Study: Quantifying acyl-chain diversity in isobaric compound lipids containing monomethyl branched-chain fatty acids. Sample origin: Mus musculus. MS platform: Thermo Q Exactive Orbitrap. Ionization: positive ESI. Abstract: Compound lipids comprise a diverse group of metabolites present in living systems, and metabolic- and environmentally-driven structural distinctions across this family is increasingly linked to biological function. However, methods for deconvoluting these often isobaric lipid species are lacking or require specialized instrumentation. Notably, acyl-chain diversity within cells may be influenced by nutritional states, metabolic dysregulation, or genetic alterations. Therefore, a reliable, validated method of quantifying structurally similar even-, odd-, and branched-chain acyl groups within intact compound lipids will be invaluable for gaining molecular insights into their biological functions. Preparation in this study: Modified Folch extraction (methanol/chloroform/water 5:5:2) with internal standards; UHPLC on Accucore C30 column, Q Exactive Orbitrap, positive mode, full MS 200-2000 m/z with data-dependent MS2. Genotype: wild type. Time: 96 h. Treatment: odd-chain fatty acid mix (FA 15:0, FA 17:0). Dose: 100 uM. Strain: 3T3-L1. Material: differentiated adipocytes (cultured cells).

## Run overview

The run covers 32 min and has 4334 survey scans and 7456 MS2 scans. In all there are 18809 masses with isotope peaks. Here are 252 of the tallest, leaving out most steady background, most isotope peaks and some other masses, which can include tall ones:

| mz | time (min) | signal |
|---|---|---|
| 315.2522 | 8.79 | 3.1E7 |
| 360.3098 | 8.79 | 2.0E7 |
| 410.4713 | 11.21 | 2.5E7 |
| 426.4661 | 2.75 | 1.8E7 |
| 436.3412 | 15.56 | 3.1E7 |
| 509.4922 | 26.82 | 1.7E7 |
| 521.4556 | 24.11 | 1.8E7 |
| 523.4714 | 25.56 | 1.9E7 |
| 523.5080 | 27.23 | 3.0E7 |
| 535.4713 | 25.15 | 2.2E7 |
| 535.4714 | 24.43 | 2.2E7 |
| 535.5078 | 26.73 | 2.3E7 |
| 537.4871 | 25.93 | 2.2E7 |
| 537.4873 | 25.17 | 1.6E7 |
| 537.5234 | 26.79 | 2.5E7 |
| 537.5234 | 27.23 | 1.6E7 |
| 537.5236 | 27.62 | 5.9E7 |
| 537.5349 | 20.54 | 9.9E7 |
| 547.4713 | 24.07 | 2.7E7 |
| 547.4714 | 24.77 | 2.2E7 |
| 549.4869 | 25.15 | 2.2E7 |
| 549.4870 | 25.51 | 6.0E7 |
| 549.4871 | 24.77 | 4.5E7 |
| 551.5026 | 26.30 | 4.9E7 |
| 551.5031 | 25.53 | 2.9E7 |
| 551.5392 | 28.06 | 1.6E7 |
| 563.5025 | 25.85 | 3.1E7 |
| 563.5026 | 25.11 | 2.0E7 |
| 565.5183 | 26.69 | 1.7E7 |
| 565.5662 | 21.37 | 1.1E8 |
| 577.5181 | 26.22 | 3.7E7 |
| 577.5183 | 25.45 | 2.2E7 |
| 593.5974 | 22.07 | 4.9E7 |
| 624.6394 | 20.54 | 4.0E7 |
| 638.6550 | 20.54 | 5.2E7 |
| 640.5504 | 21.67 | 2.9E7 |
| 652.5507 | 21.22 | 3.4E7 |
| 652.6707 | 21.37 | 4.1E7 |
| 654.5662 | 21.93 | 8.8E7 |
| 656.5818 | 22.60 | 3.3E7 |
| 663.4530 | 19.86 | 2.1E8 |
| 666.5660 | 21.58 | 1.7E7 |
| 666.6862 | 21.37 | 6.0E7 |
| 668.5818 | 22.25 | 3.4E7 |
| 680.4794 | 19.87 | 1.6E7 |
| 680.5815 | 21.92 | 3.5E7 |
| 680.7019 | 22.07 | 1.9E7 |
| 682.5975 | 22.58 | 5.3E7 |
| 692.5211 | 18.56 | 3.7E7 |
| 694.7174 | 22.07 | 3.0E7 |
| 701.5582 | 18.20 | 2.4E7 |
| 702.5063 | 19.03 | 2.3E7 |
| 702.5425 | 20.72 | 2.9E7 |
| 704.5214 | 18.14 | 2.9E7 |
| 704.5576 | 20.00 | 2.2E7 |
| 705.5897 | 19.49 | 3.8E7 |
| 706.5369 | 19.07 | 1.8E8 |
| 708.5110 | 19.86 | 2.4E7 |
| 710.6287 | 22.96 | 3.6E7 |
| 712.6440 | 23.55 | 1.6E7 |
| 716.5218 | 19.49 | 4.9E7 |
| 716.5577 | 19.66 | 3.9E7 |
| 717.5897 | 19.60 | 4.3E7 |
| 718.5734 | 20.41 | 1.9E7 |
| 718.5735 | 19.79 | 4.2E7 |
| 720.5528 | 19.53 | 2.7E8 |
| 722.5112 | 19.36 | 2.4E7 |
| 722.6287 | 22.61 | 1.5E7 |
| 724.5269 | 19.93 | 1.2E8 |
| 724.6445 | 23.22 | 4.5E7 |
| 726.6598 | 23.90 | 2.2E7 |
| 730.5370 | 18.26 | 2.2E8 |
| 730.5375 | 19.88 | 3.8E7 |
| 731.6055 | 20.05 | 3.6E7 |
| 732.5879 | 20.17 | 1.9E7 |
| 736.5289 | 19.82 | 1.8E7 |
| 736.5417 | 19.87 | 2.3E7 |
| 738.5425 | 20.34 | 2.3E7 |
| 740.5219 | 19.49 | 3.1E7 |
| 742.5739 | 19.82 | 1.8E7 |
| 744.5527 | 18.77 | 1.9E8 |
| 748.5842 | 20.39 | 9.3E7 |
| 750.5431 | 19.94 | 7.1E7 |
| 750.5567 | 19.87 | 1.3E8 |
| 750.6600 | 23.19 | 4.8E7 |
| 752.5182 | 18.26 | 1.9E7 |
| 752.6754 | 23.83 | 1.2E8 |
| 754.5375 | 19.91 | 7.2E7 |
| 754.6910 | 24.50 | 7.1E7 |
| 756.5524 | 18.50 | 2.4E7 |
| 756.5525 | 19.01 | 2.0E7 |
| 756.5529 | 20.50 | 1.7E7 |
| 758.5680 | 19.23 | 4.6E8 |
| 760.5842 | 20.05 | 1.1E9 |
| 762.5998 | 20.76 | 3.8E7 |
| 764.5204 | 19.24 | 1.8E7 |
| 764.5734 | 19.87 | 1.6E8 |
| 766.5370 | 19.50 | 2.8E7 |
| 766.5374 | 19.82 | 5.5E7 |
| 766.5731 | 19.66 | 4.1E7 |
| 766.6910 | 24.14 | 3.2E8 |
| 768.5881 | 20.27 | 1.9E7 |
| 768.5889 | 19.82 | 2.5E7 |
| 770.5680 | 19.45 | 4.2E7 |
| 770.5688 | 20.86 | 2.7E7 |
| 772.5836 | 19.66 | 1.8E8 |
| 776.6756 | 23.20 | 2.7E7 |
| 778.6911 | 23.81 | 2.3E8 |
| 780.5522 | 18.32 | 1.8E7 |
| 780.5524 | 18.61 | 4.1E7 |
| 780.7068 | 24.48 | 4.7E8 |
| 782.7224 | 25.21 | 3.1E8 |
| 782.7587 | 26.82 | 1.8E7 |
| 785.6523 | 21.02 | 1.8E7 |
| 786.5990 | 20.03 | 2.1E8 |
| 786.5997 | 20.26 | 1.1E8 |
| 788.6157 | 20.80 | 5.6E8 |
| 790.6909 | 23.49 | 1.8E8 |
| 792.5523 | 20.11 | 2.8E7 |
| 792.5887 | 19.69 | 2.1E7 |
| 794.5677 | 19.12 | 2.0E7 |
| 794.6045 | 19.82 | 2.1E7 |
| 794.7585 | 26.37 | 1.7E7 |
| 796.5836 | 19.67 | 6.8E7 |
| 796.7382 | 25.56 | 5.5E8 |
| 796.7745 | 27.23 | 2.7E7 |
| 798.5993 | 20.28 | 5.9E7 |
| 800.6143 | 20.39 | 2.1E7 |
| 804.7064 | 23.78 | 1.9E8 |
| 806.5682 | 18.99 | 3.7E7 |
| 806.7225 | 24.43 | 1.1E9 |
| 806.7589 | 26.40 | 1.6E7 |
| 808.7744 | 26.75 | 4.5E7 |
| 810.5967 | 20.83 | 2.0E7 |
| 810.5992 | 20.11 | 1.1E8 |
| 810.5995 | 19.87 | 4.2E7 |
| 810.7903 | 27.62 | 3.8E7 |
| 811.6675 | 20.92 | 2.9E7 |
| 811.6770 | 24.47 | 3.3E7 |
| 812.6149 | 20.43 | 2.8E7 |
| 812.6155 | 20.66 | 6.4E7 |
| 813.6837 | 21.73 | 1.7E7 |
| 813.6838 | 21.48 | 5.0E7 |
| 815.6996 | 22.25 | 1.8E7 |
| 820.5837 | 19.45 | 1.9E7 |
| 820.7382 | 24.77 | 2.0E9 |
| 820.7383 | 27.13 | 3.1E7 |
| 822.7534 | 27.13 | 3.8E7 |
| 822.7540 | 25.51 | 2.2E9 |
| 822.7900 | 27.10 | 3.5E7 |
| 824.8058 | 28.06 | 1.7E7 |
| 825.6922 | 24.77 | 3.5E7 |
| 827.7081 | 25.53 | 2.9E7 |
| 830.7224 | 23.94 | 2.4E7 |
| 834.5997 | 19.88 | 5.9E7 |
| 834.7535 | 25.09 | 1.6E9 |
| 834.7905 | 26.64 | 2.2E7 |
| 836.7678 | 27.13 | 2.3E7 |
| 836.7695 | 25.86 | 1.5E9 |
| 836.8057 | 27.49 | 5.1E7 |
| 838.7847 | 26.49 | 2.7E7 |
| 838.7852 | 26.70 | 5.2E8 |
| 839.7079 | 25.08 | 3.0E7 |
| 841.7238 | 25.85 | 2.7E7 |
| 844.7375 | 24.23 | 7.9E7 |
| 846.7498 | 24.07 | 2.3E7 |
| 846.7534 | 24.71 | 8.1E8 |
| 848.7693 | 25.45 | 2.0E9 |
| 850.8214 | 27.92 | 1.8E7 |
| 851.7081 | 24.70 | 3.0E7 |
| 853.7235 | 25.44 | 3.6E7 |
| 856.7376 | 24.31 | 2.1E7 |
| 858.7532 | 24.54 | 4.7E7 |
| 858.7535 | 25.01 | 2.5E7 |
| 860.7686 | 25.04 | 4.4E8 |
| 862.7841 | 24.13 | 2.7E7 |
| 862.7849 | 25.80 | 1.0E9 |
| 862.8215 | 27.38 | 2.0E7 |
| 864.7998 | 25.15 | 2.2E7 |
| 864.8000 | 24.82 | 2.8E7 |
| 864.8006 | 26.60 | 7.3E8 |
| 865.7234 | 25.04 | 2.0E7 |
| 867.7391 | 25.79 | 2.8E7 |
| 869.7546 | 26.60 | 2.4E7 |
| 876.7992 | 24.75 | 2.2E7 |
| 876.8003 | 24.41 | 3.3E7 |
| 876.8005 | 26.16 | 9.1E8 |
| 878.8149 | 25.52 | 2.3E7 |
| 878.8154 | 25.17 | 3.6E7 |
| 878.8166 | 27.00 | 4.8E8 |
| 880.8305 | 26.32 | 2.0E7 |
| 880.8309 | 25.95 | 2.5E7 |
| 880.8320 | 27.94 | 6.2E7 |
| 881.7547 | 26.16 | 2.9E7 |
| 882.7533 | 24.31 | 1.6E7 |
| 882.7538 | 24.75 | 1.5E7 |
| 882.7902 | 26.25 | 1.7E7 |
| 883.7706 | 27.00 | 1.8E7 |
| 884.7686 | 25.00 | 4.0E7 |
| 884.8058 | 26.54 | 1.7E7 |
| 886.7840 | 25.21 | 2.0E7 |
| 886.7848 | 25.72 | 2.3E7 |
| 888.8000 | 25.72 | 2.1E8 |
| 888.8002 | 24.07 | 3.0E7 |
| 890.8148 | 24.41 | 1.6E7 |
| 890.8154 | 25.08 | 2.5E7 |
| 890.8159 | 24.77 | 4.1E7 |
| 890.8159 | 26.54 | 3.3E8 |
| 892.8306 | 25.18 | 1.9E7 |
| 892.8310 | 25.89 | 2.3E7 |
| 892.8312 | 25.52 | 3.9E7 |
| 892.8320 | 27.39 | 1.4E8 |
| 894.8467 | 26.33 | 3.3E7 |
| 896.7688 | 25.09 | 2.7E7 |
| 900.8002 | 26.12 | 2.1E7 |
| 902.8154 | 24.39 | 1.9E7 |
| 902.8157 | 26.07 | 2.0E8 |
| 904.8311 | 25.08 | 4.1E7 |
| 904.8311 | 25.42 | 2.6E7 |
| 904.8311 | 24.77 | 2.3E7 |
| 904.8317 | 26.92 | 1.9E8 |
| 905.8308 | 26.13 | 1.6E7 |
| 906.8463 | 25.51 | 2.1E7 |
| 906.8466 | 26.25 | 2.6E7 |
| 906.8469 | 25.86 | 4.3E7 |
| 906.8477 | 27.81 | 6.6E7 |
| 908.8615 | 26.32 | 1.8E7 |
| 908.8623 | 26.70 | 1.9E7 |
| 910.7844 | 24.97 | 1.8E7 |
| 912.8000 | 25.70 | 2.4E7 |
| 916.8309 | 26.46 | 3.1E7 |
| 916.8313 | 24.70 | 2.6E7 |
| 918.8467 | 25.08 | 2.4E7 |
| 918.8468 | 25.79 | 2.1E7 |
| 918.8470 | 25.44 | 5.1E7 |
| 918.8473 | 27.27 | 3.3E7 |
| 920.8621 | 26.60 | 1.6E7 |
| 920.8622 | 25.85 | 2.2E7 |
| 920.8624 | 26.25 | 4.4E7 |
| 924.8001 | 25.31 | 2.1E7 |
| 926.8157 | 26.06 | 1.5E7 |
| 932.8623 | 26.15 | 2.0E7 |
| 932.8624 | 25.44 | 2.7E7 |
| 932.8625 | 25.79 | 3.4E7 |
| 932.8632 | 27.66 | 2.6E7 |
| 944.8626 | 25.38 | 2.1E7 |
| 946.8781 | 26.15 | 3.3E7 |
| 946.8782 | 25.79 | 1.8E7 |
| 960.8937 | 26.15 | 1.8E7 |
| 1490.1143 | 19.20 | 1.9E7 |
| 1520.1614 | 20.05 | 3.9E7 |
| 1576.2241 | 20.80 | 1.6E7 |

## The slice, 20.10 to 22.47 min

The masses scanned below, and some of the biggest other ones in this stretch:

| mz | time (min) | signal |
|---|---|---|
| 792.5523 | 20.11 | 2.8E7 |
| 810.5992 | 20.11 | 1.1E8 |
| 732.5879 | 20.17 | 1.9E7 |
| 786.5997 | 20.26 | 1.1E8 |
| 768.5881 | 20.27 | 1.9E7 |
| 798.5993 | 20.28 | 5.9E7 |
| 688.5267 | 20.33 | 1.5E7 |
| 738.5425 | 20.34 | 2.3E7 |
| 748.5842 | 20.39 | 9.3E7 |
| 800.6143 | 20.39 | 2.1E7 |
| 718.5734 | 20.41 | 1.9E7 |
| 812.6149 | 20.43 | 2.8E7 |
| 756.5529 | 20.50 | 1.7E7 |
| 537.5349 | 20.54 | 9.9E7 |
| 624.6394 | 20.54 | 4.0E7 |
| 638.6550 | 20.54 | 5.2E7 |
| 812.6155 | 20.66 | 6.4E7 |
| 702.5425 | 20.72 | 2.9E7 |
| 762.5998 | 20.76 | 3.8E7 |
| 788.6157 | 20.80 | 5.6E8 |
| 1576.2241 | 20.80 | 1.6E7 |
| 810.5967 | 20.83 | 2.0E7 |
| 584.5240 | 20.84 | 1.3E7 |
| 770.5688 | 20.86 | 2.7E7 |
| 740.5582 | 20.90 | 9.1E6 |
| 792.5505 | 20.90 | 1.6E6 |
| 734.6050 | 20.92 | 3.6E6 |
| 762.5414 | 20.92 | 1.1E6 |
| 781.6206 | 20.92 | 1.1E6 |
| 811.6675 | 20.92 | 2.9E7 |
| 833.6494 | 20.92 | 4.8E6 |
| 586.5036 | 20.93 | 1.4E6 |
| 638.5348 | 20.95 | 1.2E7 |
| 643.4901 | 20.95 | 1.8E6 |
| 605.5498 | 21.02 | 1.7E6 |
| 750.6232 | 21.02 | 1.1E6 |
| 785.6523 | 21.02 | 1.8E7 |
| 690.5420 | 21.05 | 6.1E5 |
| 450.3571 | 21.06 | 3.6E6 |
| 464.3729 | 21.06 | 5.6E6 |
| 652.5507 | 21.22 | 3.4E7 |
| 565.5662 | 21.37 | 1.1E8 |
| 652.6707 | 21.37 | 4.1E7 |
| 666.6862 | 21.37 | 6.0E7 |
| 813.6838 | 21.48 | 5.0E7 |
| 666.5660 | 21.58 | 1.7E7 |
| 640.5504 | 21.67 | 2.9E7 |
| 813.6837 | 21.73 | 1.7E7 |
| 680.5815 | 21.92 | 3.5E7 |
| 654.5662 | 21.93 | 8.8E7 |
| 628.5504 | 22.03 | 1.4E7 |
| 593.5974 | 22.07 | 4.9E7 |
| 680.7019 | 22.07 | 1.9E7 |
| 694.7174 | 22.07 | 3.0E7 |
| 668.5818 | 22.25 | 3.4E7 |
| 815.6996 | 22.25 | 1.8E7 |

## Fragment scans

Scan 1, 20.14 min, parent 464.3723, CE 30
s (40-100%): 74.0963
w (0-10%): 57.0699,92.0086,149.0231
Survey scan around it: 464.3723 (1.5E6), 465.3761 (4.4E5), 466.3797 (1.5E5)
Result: Best ion formula, uncertain: C28H50NO4+. (p = 0.78).
Annotated peaks: 74.0963 = C4H12N+

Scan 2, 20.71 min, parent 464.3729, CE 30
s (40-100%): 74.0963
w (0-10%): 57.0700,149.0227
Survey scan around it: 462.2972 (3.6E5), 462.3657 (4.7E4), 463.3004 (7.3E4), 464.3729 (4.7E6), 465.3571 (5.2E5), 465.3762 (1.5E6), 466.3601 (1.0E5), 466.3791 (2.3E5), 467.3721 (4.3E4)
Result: Best ion formula, uncertain: C28H50NO4+. (p = 0.78).
Annotated peaks: 74.0963 = C4H12N+

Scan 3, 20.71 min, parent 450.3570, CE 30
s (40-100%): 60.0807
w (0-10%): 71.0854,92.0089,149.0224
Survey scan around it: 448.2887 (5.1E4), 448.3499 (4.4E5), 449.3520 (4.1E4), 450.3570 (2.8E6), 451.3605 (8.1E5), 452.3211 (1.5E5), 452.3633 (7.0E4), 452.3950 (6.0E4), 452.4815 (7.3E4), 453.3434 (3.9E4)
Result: Ion formula C27H48NO4+; adduct and structure open. (p = 0.97).
Annotated peaks: 60.0807 = C3H10N+ | 149.0224 = C8H5O3+

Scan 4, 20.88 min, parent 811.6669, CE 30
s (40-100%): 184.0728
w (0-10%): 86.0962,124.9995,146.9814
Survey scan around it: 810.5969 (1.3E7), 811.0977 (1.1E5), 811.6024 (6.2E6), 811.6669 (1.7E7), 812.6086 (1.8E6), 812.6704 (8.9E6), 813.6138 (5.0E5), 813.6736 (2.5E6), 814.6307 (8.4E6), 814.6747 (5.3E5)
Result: Probably SM 42:3;O2, C47H91N2O6P, as [M+H]+. (p = 0.76).
Annotated peaks: 86.0962 = C5H12N+ | 184.0728 = C5H15NO4P+

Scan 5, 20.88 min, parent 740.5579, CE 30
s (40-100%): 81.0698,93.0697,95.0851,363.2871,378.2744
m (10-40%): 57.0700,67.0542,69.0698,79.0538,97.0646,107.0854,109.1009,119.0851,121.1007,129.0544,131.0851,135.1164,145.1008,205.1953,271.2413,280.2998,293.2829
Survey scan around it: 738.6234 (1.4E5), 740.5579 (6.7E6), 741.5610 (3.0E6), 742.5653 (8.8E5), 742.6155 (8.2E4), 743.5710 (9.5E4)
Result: Ion formula C42H79NO7P+; adduct and structure open. (p = 0.91).
Annotated peaks: 57.0700 = C4H9+ | 67.0542 = C5H7+ | 69.0698 = C5H9+ | 79.0538 = C6H7+ | 81.0698 = C6H9+ | 93.0697 = C7H9+ | 95.0851 = C7H11+ | 97.0646 = C6H9O+ | 107.0854 = C8H11+ | 109.1009 = C8H13+ | 119.0851 = C9H11+ | 121.1007 = C9H13+ | 129.0544 = C6H9O3+ | 131.0851 = C10H11+ | 135.1164 = C10H15+ | 145.1008 = C11H13+ | 205.1953 = C15H25+ | 271.2413 = C20H31+ | 280.2998 = C19H38N+ | 293.2829 = C20H37O+ | 378.2744 = C23H38O4+•

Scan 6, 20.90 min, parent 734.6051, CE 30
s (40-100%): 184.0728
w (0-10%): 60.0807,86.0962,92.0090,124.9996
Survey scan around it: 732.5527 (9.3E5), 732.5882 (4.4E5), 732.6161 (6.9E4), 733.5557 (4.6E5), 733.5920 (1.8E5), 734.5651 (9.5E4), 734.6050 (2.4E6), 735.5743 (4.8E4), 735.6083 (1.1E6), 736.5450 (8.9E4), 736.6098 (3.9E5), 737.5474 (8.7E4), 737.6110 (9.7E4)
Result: Lipid: PC O-33:0 (C41H84NO7P, [M+H]+).
Annotated peaks: 86.0962 = C5H12N+ | 184.0728 = C5H15NO4P+

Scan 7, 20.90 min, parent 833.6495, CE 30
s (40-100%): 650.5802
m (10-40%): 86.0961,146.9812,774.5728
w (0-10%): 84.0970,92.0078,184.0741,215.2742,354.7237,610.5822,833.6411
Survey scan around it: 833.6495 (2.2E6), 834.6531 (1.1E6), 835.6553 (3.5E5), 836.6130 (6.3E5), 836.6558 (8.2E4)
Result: Elutes with scan 4, and together they fit one molecule, C47H91N2O6P, as [M+H]+ there and [M+Na]+ here. That would make the ion C47H91N2NaO6P+.

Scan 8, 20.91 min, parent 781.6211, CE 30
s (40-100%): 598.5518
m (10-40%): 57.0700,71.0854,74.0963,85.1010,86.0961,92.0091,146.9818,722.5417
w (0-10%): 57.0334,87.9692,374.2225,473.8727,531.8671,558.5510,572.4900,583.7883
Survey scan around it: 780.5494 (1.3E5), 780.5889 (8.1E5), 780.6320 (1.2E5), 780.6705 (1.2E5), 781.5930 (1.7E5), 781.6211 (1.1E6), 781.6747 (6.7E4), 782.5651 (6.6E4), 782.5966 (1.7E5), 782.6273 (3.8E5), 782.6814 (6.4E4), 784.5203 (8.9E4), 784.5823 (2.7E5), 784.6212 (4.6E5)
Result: Ion C43H87N2NaO6P+, likely [M+Na]+ of C43H87N2O6P; structure open. (p = 0.92). Class: Sphingolipids.
Annotated peaks: 57.0334 = C3H5O+ | 57.0700 = C4H9+ | 71.0854 = C5H11+ | 74.0963 = C4H12N+ | 85.1010 = C6H13+ | 86.0961 = C5H12N+ | 146.9818 = C2H5NaO4P+ | 598.5518 = C38H73NNaO2+ | 722.5417 = C40H78NNaO6P+

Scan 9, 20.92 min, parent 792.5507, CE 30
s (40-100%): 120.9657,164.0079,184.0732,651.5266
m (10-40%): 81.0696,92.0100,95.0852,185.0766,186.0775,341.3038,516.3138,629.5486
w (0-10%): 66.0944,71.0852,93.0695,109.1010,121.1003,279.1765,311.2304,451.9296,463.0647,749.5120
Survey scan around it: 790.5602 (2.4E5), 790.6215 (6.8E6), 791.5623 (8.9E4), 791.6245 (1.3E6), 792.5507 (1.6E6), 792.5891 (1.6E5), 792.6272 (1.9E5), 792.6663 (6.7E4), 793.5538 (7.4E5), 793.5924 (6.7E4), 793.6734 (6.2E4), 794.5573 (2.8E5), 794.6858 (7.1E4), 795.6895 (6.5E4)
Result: Ion formula C43H80NNaO8P+; adduct and structure open. (p = 0.91). Class: Glycerophospholipids.
Annotated peaks: 71.0852 = C5H11+ | 81.0696 = C6H9+ | 92.0100 = C3H3NNaO+ | 93.0695 = C7H9+ | 95.0852 = C7H11+ | 109.1010 = C8H13+ | 121.1003 = C9H13+ | 164.0079 = C2H8NNaO4P+ | 341.3038 = C21H41O3+ | 629.5486 = C41H73O4+

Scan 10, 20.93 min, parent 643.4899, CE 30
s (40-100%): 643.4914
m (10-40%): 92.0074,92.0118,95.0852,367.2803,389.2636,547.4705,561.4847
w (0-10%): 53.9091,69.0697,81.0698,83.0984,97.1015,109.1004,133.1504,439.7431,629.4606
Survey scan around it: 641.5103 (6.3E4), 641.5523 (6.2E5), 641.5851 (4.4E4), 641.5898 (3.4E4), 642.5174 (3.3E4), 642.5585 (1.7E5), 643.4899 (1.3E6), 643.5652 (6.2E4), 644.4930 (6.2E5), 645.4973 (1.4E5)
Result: Best ion formula, uncertain: C38H68NaO6+. A better scan would help confirm this. (p = 0.87).
Annotated peaks: 69.0697 = C5H9+ | 81.0698 = C6H9+ | 95.0852 = C7H11+ | 97.1015 = C7H13+ | 109.1004 = C8H13+ | 367.2803 = C20H40NaO4+ | 547.4705 = C35H63O4+ | 643.4914 = C38H68NaO6+ precursor

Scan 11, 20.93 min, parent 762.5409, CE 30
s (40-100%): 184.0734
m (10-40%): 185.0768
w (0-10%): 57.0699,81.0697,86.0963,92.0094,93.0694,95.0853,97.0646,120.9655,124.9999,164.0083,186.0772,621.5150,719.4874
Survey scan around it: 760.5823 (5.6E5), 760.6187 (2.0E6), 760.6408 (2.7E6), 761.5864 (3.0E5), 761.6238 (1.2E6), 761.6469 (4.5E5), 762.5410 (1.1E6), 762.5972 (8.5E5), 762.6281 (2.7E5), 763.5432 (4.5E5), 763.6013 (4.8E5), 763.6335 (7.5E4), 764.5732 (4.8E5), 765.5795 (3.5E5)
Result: Best ion formula, uncertain: C42H78NNaO7P+. Another ion of the same compound would help confirm this. (p = 0.88) The spectrum may be mixed.
Annotated peaks: 86.0963 = C5H12N+ | 95.0853 = C7H11+ | 164.0083 = C2H8NNaO4P+

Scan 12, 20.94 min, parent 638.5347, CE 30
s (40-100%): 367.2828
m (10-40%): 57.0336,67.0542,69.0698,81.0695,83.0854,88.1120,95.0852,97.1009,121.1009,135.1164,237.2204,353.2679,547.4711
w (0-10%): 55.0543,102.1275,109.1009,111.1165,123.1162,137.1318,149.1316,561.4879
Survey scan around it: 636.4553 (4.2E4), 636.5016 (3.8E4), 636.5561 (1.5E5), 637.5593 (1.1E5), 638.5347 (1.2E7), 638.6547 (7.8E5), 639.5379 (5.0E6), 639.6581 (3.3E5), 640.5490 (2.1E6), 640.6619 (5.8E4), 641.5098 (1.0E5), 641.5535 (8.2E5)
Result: Ion formula C38H72NO6+; adduct and structure open. (p = 0.93). Class: Glycerolipids.
Annotated peaks: 55.0543 = C4H7+ | 57.0336 = C3H5O+ | 67.0542 = C5H7+ | 69.0698 = C5H9+ | 81.0695 = C6H9+ | 83.0854 = C6H11+ | 95.0852 = C7H11+ | 97.1009 = C7H13+ | 109.1009 = C8H13+ | 111.1165 = C8H15+ | 121.1009 = C9H13+ | 123.1162 = C9H15+ | 135.1164 = C10H15+ | 137.1318 = C10H17+ | 149.1316 = C11H17+ | 237.2204 = C16H29O+ | 353.2679 = C21H37O4+ | 367.2828 = C22H39O4+ | 547.4711 = C35H63O4+ | 561.4879 = C36H65O4+

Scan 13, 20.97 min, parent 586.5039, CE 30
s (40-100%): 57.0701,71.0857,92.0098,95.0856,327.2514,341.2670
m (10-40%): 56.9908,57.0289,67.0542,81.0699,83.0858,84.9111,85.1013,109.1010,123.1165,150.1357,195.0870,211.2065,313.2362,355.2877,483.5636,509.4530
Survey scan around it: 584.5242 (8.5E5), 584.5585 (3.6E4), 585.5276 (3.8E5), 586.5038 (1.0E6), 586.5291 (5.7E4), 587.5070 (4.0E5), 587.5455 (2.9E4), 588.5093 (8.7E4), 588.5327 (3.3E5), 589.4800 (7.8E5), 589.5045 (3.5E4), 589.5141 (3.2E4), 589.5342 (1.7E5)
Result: Best ion formula, uncertain: C34H68NO6+. (p = 0.65).
Annotated peaks: 57.0701 = C4H9+ | 67.0542 = C5H7+ | 71.0857 = C5H11+ | 81.0699 = C6H9+ | 83.0858 = C6H11+ | 85.1013 = C6H13+ | 95.0856 = C7H11+ | 109.1010 = C8H13+ | 123.1165 = C9H15+ | 313.2362 = C18H33O4+ | 327.2514 = C19H35O4+ | 341.2670 = C20H37O4+

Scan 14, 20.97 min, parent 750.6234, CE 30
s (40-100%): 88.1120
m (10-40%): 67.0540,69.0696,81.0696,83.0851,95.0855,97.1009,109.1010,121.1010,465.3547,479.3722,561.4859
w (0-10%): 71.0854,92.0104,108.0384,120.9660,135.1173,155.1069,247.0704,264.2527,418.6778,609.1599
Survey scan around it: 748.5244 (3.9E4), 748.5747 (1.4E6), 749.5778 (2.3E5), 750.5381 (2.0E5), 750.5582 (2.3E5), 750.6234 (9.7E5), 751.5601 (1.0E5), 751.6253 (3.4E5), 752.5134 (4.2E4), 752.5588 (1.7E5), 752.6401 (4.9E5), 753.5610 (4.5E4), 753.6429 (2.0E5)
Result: Best ion formula, uncertain: C45H84NO7+. (p = 0.51).
Annotated peaks: 67.0540 = C5H7+ | 69.0696 = C5H9+ | 71.0854 = C5H11+ | 81.0696 = C6H9+ | 83.0851 = C6H11+ | 95.0855 = C7H11+ | 97.1009 = C7H13+ | 109.1010 = C8H13+ | 121.1010 = C9H13+ | 135.1173 = C10H15+ | 155.1069 = C9H15O2+ | 465.3547 = C28H49O5+ | 479.3722 = C29H51O5+ | 561.4859 = C36H65O4+

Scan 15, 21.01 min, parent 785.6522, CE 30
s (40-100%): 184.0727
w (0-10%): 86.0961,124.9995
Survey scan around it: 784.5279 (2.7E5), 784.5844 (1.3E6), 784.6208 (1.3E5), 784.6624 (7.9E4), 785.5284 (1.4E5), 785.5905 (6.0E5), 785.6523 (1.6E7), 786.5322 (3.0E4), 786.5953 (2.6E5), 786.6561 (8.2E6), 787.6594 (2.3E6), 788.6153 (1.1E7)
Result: Lipid SM 40:2;O2 (C45H89N2O6P, [M+H]+); chains and positions are not fixed. (p = 0.97).
Annotated peaks: 86.0961 = C5H12N+ | 184.0727 = C5H15NO4P+

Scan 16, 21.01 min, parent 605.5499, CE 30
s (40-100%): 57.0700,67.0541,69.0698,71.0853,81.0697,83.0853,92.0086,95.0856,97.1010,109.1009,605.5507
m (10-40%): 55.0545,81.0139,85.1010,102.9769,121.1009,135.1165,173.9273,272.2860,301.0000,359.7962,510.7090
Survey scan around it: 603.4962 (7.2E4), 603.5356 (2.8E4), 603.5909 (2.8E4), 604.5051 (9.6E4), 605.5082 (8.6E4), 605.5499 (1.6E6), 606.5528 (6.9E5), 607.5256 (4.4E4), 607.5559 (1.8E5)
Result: Ion C39H73O4+, likely [M+H-H2O]+ of C39H74O5; structure open. (p = 0.90).
Annotated peaks: 55.0545 = C4H7+ | 57.0700 = C4H9+ | 67.0541 = C5H7+ | 69.0698 = C5H9+ | 71.0853 = C5H11+ | 81.0697 = C6H9+ | 83.0853 = C6H11+ | 85.1010 = C6H13+ | 95.0856 = C7H11+ | 97.1010 = C7H13+ | 109.1009 = C8H13+ | 121.1009 = C9H13+ | 135.1165 = C10H15+ | 605.5507 = C39H73O4+ precursor

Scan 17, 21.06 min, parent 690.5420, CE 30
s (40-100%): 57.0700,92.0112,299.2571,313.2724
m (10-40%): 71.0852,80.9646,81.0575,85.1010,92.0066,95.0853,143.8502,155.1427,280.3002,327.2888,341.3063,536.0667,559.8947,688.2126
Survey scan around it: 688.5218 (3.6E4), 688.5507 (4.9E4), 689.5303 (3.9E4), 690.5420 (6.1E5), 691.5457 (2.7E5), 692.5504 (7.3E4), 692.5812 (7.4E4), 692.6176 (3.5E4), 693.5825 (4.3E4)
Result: Ion C38H77NO7P+, likely [M+H]+ of C38H76NO7P; structure open. (p = 1.00). Class: Glycerophospholipids.
Annotated peaks: 57.0700 = C4H9+ | 71.0852 = C5H11+ | 85.1010 = C6H13+ | 95.0853 = C7H11+ | 155.1427 = C10H19O+ | 299.2571 = C18H35O3+ | 313.2724 = C19H37O3+ | 327.2888 = C20H39O3+ | 341.3063 = C24H39N+•

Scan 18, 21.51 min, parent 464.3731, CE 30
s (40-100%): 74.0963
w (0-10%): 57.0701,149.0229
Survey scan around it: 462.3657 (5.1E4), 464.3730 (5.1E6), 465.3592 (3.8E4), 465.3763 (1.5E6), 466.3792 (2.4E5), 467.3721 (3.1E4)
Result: Best ion formula, uncertain: C28H50NO4+. (p = 0.78).
Annotated peaks: 74.0963 = C4H12N+

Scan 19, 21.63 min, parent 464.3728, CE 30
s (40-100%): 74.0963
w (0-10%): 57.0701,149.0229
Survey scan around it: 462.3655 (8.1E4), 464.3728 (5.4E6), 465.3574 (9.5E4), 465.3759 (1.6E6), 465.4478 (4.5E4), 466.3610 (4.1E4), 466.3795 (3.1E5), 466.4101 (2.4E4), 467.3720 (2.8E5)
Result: Best ion formula, uncertain: C28H50NO4+. (p = 0.78).
Annotated peaks: 74.0963 = C4H12N+

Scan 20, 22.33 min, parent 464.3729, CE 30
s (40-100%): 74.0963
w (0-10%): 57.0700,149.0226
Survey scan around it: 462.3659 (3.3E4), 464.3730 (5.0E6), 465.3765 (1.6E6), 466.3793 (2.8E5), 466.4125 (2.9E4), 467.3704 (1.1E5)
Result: Best ion formula, uncertain: C28H50NO4+. (p = 0.78).
Annotated peaks: 74.0963 = C4H12N+

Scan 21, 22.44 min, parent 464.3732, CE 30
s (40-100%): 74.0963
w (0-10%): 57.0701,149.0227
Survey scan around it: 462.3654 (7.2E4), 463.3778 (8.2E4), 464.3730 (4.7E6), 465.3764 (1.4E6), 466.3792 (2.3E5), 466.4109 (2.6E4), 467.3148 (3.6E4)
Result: Best ion formula, uncertain: C28H50NO4+. (p = 0.78).
Annotated peaks: 74.0963 = C4H12N+

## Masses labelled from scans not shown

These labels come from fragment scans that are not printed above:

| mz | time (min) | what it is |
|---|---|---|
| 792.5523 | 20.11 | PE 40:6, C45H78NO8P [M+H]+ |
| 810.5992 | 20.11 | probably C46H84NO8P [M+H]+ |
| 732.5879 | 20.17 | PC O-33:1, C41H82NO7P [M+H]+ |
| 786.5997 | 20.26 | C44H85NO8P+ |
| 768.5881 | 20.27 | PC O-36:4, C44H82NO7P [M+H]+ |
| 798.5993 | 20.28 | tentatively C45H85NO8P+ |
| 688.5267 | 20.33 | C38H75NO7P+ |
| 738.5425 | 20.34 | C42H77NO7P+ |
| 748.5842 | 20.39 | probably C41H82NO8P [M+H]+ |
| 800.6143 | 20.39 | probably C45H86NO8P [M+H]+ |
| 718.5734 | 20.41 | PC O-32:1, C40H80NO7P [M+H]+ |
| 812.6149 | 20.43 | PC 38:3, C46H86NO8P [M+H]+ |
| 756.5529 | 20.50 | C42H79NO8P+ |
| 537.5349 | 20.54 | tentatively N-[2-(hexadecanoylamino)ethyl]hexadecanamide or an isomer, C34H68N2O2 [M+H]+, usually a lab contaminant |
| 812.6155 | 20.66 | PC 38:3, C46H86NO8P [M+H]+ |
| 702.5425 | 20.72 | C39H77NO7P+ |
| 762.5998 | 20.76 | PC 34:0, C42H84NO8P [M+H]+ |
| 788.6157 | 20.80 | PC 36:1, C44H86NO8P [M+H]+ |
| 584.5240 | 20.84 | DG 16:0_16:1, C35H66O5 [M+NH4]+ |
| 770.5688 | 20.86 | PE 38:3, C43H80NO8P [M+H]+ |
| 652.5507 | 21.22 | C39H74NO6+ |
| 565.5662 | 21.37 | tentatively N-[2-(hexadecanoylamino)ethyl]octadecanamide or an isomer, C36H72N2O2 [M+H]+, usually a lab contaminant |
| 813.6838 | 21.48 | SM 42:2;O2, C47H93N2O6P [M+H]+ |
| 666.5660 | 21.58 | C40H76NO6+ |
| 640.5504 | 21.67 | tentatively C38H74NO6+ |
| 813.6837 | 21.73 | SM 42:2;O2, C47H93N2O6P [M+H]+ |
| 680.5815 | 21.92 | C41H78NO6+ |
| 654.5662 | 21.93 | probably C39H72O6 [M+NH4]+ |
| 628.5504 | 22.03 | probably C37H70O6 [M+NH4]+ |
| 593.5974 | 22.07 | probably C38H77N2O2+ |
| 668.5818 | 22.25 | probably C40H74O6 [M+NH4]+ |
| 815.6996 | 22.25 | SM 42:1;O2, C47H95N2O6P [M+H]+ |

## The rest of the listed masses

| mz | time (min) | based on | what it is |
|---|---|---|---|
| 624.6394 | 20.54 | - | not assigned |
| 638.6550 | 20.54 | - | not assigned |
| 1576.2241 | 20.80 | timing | probably [2M+H]+ of the molecule that gives 788.6157 (PC 36:1) |
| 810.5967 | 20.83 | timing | probably [M+Na]+ of the molecule that gives 788.6157 (PC 36:1) |
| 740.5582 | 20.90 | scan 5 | C42H79NO7P+ |
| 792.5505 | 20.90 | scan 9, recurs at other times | C43H80NNaO8P+ (perhaps background, or a peak's tail) |
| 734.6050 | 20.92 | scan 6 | PC O-33:0, C41H84NO7P [M+H]+ |
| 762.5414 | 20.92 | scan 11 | tentatively C42H78NNaO7P+ (the spectrum may be mixed) |
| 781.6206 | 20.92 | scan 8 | probably C43H87N2O6P [M+Na]+ |
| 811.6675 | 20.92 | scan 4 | likely SM 42:3;O2, C47H91N2O6P [M+H]+ |
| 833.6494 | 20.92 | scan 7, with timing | probably [M+Na]+ of the molecule that gives 811.6675 (likely SM 42:3;O2) |
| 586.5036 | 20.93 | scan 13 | tentatively C34H68NO6+ |
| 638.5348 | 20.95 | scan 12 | C38H72NO6+ |
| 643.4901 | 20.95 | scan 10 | tentatively C38H68NaO6+ |
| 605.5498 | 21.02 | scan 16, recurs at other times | probably C39H74O5 [M+H-H2O]+ (perhaps background, or a peak's tail) |
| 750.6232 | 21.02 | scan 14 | tentatively C45H84NO7+ |
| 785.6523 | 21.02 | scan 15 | SM 40:2;O2, C45H89N2O6P [M+H]+ |
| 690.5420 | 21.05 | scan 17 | probably C38H76NO7P [M+H]+ |
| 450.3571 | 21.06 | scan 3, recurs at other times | C27H48NO4+ (perhaps background, or a peak's tail) |
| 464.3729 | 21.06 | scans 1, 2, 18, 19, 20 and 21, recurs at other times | tentatively C28H50NO4+ (perhaps background, or a peak's tail) |
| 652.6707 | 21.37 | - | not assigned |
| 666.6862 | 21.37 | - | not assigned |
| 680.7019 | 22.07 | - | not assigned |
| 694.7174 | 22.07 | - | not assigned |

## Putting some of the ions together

- At 20.80 min, 3 masses probably come from one molecule, PC 36:1 (C44H86NO8P): 788.6157 [M+H]+, 810.5967 [M+Na]+ and 1576.2241 [2M+H]+.
- At 20.92 min, 2 masses probably come from one molecule, likely SM 42:3;O2 (C47H91N2O6P): 811.6675 [M+H]+ and 833.6494 [M+Na]+.